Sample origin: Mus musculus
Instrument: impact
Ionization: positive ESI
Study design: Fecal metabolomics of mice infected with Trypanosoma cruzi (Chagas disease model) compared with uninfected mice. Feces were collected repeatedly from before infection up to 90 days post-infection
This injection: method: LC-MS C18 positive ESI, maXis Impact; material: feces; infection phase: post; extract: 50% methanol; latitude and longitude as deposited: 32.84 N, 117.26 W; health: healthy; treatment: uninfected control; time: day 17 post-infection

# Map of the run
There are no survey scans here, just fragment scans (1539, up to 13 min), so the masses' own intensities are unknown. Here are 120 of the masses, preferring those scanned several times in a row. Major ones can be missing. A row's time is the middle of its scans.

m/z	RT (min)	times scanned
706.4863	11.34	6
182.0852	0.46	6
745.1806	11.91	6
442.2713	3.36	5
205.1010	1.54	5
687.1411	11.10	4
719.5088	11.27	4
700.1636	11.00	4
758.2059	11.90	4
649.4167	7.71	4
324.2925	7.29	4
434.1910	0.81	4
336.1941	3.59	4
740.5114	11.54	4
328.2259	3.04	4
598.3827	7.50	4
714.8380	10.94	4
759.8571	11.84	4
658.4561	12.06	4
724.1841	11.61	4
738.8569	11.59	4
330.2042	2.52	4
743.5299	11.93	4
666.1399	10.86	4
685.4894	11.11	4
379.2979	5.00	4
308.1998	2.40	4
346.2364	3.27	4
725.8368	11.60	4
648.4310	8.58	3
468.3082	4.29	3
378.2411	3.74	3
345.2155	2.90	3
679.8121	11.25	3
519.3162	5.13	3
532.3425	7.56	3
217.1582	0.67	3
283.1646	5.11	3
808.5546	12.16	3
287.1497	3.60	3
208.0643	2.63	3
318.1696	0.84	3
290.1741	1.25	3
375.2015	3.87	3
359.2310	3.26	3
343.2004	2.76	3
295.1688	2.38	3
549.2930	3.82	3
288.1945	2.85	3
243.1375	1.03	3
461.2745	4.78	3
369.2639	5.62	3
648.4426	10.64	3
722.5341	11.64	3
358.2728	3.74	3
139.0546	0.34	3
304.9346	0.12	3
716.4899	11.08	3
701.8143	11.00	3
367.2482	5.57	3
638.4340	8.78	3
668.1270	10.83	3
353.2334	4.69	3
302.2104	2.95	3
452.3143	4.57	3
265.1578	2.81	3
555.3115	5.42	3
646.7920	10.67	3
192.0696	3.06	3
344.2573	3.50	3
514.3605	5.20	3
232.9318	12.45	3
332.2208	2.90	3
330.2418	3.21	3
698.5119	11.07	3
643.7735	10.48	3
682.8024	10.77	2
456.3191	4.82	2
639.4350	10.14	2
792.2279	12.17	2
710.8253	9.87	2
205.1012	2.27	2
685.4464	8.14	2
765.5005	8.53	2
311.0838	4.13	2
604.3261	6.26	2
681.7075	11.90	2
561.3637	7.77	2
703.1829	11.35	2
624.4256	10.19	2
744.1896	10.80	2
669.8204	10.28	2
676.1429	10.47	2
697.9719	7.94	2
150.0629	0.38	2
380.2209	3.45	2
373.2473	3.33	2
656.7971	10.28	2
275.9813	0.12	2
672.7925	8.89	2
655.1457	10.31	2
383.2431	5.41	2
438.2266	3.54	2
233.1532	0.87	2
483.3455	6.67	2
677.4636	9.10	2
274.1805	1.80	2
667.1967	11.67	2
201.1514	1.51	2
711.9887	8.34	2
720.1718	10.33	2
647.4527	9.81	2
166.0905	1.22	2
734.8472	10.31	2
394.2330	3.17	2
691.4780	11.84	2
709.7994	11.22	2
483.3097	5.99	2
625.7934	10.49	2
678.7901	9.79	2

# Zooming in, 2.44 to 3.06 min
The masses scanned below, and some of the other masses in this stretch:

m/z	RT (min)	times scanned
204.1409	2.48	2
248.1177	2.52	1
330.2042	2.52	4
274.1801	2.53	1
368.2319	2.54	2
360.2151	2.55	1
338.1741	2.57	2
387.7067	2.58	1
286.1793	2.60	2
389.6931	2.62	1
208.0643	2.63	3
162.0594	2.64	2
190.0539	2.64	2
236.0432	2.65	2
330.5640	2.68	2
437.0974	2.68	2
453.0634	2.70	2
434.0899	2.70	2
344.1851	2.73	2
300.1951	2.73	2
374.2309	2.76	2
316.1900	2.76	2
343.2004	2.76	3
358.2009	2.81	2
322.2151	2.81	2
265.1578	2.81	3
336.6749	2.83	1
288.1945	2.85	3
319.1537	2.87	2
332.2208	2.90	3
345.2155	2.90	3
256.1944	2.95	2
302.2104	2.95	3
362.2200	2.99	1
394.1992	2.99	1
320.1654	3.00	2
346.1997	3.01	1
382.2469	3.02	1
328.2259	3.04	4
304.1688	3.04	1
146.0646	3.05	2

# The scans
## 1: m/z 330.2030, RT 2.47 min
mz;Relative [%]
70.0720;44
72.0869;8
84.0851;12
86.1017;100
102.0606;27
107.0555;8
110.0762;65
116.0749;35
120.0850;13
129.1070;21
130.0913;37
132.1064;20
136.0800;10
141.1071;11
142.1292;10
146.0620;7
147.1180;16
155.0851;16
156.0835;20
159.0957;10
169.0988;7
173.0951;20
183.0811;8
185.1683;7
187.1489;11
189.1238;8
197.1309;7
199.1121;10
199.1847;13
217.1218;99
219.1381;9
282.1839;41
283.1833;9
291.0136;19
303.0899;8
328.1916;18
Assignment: Likely formula C15H27N3O5 ([M+H]+, ion C15H28N3O5+). Much of the strong signal is not assigned to this ion.

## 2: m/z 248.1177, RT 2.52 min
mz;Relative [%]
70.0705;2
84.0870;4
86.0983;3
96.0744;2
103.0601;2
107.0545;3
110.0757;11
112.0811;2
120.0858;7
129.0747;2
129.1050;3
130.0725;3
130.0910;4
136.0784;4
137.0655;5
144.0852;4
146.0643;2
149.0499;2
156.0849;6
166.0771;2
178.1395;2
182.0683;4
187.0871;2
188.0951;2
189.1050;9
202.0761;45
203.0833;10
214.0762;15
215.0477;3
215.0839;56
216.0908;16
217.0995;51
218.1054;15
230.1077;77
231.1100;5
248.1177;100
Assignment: Losses from the precursor: H2O to 230.1077, CH4O to 216.0908, C2H6O to 202.0761. No confident formula. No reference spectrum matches.

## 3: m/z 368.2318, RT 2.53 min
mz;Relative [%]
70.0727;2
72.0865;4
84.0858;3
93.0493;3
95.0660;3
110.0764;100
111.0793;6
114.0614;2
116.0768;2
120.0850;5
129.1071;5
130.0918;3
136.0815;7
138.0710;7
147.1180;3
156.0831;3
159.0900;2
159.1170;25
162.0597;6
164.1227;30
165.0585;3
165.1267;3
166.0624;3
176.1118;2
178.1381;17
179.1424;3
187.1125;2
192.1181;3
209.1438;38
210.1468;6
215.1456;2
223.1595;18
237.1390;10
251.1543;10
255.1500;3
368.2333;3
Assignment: The ion is C17H30N5O4+. Much of the strong signal is not assigned to this ion.

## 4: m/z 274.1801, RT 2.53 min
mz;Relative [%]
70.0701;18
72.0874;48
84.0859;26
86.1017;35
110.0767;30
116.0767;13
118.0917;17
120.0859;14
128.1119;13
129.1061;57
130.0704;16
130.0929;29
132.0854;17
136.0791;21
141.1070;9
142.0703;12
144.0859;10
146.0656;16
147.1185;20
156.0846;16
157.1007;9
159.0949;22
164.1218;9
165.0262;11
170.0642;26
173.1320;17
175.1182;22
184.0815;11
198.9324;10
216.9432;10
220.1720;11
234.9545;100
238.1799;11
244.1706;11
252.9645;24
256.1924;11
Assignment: Losses from the precursor: CH2O to 244.1706. No confident formula. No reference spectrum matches.

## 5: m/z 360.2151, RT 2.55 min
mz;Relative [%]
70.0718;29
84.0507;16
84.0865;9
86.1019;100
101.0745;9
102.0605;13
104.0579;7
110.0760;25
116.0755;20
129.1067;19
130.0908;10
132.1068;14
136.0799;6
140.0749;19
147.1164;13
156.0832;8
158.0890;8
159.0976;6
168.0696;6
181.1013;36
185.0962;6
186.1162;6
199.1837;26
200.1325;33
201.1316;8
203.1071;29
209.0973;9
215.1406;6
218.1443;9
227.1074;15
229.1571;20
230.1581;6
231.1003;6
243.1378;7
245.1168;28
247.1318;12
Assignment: Best ion formula, uncertain: C16H30N3O6+. A better scan would help confirm this. Much of the strong signal is not assigned to this ion.

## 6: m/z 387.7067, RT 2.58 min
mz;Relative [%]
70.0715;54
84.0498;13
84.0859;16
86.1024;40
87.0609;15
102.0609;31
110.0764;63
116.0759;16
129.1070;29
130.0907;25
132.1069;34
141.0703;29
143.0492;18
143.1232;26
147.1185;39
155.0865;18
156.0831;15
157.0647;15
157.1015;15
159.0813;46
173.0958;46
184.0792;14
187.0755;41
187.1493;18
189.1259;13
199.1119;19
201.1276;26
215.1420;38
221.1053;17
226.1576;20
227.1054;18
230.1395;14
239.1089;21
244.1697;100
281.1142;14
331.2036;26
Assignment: No confident formula. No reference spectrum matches.

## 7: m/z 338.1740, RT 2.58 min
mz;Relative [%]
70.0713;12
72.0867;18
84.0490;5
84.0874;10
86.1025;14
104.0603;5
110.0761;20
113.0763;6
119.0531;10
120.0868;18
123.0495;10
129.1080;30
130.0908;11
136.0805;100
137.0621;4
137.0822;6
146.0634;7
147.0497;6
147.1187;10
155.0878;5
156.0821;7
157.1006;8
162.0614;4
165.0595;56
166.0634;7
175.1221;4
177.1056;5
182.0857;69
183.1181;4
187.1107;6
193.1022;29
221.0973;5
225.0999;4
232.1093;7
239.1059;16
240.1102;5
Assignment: Best ion formula, uncertain: C16H24N3O5+. Much of the strong signal is not assigned to this ion.

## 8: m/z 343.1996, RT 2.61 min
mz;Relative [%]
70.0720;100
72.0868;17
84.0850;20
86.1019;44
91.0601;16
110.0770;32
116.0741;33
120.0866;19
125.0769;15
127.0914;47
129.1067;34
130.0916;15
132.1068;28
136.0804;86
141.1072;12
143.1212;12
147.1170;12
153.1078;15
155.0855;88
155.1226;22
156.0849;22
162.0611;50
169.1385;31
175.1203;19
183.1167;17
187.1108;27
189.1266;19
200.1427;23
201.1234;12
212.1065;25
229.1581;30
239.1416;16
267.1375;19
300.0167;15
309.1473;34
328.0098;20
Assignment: Best ion formula, uncertain: C15H27N4O5+. A better scan would help confirm this. Much of the strong signal is not assigned to this ion.

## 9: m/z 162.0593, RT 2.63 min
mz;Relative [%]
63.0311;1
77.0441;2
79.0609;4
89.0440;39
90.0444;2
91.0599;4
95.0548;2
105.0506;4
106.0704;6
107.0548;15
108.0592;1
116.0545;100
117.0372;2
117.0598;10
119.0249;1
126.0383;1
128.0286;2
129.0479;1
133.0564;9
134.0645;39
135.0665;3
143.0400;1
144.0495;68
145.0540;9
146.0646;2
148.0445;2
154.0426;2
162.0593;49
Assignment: Best ion formula, uncertain: C6H12NO2S+. A better scan would help confirm this. (p = 0.89).
Peak assignments: 89.0440 C4H9S+; 106.0704 C4H12NS+; 116.0545 C5H10NS+; 134.0645 C5H12NOS+; 144.0495 C6H10NOS+; 162.0593 C6H12NO2S+ (precursor)

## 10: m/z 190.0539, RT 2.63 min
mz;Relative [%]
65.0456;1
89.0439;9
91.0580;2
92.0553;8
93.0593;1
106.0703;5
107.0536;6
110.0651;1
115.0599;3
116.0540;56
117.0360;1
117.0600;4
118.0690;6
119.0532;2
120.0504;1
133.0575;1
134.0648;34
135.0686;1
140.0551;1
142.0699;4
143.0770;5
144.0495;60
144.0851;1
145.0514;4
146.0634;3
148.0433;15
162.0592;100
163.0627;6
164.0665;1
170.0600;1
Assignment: Reads as metal adduct ion. (p = 0.68)

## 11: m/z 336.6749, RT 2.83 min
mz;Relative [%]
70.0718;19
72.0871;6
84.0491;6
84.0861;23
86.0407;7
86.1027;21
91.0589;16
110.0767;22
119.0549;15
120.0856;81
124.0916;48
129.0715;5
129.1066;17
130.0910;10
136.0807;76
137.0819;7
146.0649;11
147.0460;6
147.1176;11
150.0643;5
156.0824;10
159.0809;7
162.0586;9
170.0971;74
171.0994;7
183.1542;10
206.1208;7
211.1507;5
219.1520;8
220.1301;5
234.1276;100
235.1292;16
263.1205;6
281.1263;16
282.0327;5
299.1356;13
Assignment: No confident formula. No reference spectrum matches.

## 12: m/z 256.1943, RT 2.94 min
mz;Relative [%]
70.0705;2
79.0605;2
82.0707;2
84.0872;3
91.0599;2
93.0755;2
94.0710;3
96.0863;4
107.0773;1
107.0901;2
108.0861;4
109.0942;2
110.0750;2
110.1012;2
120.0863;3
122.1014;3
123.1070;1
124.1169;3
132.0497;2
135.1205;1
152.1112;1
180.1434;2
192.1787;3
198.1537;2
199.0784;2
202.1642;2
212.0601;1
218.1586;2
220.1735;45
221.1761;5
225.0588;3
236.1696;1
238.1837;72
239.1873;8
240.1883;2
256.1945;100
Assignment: Likely formula C14H25NO3 ([M+H]+, ion C14H26NO3+). A better scan would help confirm this. (p = 0.79).
Peak assignments: 238.1837 C14H24NO2+; 256.1945 C14H26NO3+ (precursor)

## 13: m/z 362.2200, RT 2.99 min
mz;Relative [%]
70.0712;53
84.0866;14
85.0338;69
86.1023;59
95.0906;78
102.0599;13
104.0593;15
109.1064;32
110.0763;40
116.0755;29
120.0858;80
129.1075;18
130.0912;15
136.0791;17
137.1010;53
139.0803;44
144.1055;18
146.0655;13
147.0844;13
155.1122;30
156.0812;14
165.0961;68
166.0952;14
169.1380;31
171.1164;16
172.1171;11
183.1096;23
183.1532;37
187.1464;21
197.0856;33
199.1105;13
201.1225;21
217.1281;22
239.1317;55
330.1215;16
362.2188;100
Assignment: Best ion formula, uncertain: C17H32NO7+. Much of the strong signal is not assigned to this ion.

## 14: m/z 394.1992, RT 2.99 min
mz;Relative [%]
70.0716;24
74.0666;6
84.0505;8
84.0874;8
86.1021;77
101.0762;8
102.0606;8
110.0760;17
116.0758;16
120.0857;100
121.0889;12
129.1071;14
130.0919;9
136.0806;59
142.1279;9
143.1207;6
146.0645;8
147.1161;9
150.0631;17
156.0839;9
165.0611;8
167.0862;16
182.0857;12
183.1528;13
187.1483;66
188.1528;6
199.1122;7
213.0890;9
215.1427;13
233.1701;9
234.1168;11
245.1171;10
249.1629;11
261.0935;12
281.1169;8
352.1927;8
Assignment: Best ion formula, uncertain: C19H28N3O6+. A better scan would help confirm this.

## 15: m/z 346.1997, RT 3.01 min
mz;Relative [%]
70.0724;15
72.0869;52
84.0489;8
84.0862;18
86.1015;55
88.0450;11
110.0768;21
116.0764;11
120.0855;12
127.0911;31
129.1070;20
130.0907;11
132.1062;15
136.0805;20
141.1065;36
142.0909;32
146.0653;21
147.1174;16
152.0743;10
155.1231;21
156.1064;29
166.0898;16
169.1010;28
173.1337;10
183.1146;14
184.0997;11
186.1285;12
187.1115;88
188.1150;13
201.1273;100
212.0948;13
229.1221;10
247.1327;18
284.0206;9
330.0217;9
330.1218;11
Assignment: Likely formula C15H27N3O6 ([M+H]+, ion C15H28N3O6+). Much of the strong signal is not assigned to this ion.

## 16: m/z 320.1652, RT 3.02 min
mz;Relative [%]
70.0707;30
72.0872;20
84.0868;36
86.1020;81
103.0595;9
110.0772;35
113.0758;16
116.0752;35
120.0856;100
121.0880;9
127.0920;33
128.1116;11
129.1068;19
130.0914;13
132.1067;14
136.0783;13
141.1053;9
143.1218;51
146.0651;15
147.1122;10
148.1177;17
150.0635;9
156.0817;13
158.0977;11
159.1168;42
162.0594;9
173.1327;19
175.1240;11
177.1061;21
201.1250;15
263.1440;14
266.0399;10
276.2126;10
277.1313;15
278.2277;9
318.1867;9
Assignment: The ion is C13H26N3O4S+. A better scan would help confirm this. Much of the strong signal is not assigned to this ion.

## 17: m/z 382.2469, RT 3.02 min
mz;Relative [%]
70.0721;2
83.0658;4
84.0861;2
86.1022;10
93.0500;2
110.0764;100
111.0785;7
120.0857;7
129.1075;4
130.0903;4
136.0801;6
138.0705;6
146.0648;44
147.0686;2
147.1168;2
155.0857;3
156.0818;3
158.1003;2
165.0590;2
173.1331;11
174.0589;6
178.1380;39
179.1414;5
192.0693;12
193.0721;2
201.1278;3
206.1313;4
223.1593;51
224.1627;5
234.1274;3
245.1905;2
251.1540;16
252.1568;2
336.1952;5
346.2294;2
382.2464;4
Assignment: Best ion formula, uncertain: C18H32N5O4+. Much of the strong signal is not assigned to this ion.

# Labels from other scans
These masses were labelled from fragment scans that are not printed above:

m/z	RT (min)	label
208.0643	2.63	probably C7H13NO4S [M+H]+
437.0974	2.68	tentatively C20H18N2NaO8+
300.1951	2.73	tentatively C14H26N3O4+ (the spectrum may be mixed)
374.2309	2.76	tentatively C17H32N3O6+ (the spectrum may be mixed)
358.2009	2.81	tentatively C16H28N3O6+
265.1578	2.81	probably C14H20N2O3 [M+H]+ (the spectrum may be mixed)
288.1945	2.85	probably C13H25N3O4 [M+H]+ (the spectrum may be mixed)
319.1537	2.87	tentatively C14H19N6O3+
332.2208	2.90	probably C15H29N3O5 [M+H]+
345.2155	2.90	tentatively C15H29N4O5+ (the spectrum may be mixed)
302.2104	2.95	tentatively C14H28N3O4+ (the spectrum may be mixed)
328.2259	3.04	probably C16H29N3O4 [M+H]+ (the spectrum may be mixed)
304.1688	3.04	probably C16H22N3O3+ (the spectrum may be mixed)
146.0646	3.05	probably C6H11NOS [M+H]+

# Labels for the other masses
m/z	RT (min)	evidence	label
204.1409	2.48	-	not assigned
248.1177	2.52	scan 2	not assigned
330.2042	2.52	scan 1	probably C15H27N3O5 [M+H]+ (the spectrum may be mixed)
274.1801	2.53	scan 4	not assigned
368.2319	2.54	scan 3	probably C17H30N5O4+ (the spectrum may be mixed)
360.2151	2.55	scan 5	tentatively C16H30N3O6+ (the spectrum may be mixed)
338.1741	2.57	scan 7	tentatively C16H24N3O5+ (the spectrum may be mixed)
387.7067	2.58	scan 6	not assigned
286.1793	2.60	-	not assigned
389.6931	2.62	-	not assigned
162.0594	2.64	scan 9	tentatively C6H12NO2S+
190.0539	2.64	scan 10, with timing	probably [M+H-H2O]+ of the molecule that gives 208.0643 (C7H13NO4S)
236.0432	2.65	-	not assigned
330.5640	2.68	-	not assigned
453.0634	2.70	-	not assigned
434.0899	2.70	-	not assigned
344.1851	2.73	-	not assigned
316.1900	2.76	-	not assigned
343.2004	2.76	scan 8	tentatively C15H27N4O5+ (the spectrum may be mixed)
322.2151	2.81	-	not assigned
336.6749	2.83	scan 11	not assigned
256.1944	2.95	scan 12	probably C14H25NO3 [M+H]+
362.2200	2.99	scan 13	tentatively C17H32NO7+ (the spectrum may be mixed)
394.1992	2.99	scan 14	tentatively C19H28N3O6+
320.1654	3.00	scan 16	probably C13H26N3O4S+ (the spectrum may be mixed)
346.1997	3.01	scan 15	probably C15H27N3O6 [M+H]+ (the spectrum may be mixed)
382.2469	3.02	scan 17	tentatively C18H32N5O4+ (the spectrum may be mixed)

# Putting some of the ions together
- At 2.63 min, 2 masses probably come from one molecule, C7H13NO4S: 208.0643 [M+H]+ and 190.0539 [M+H-H2O]+.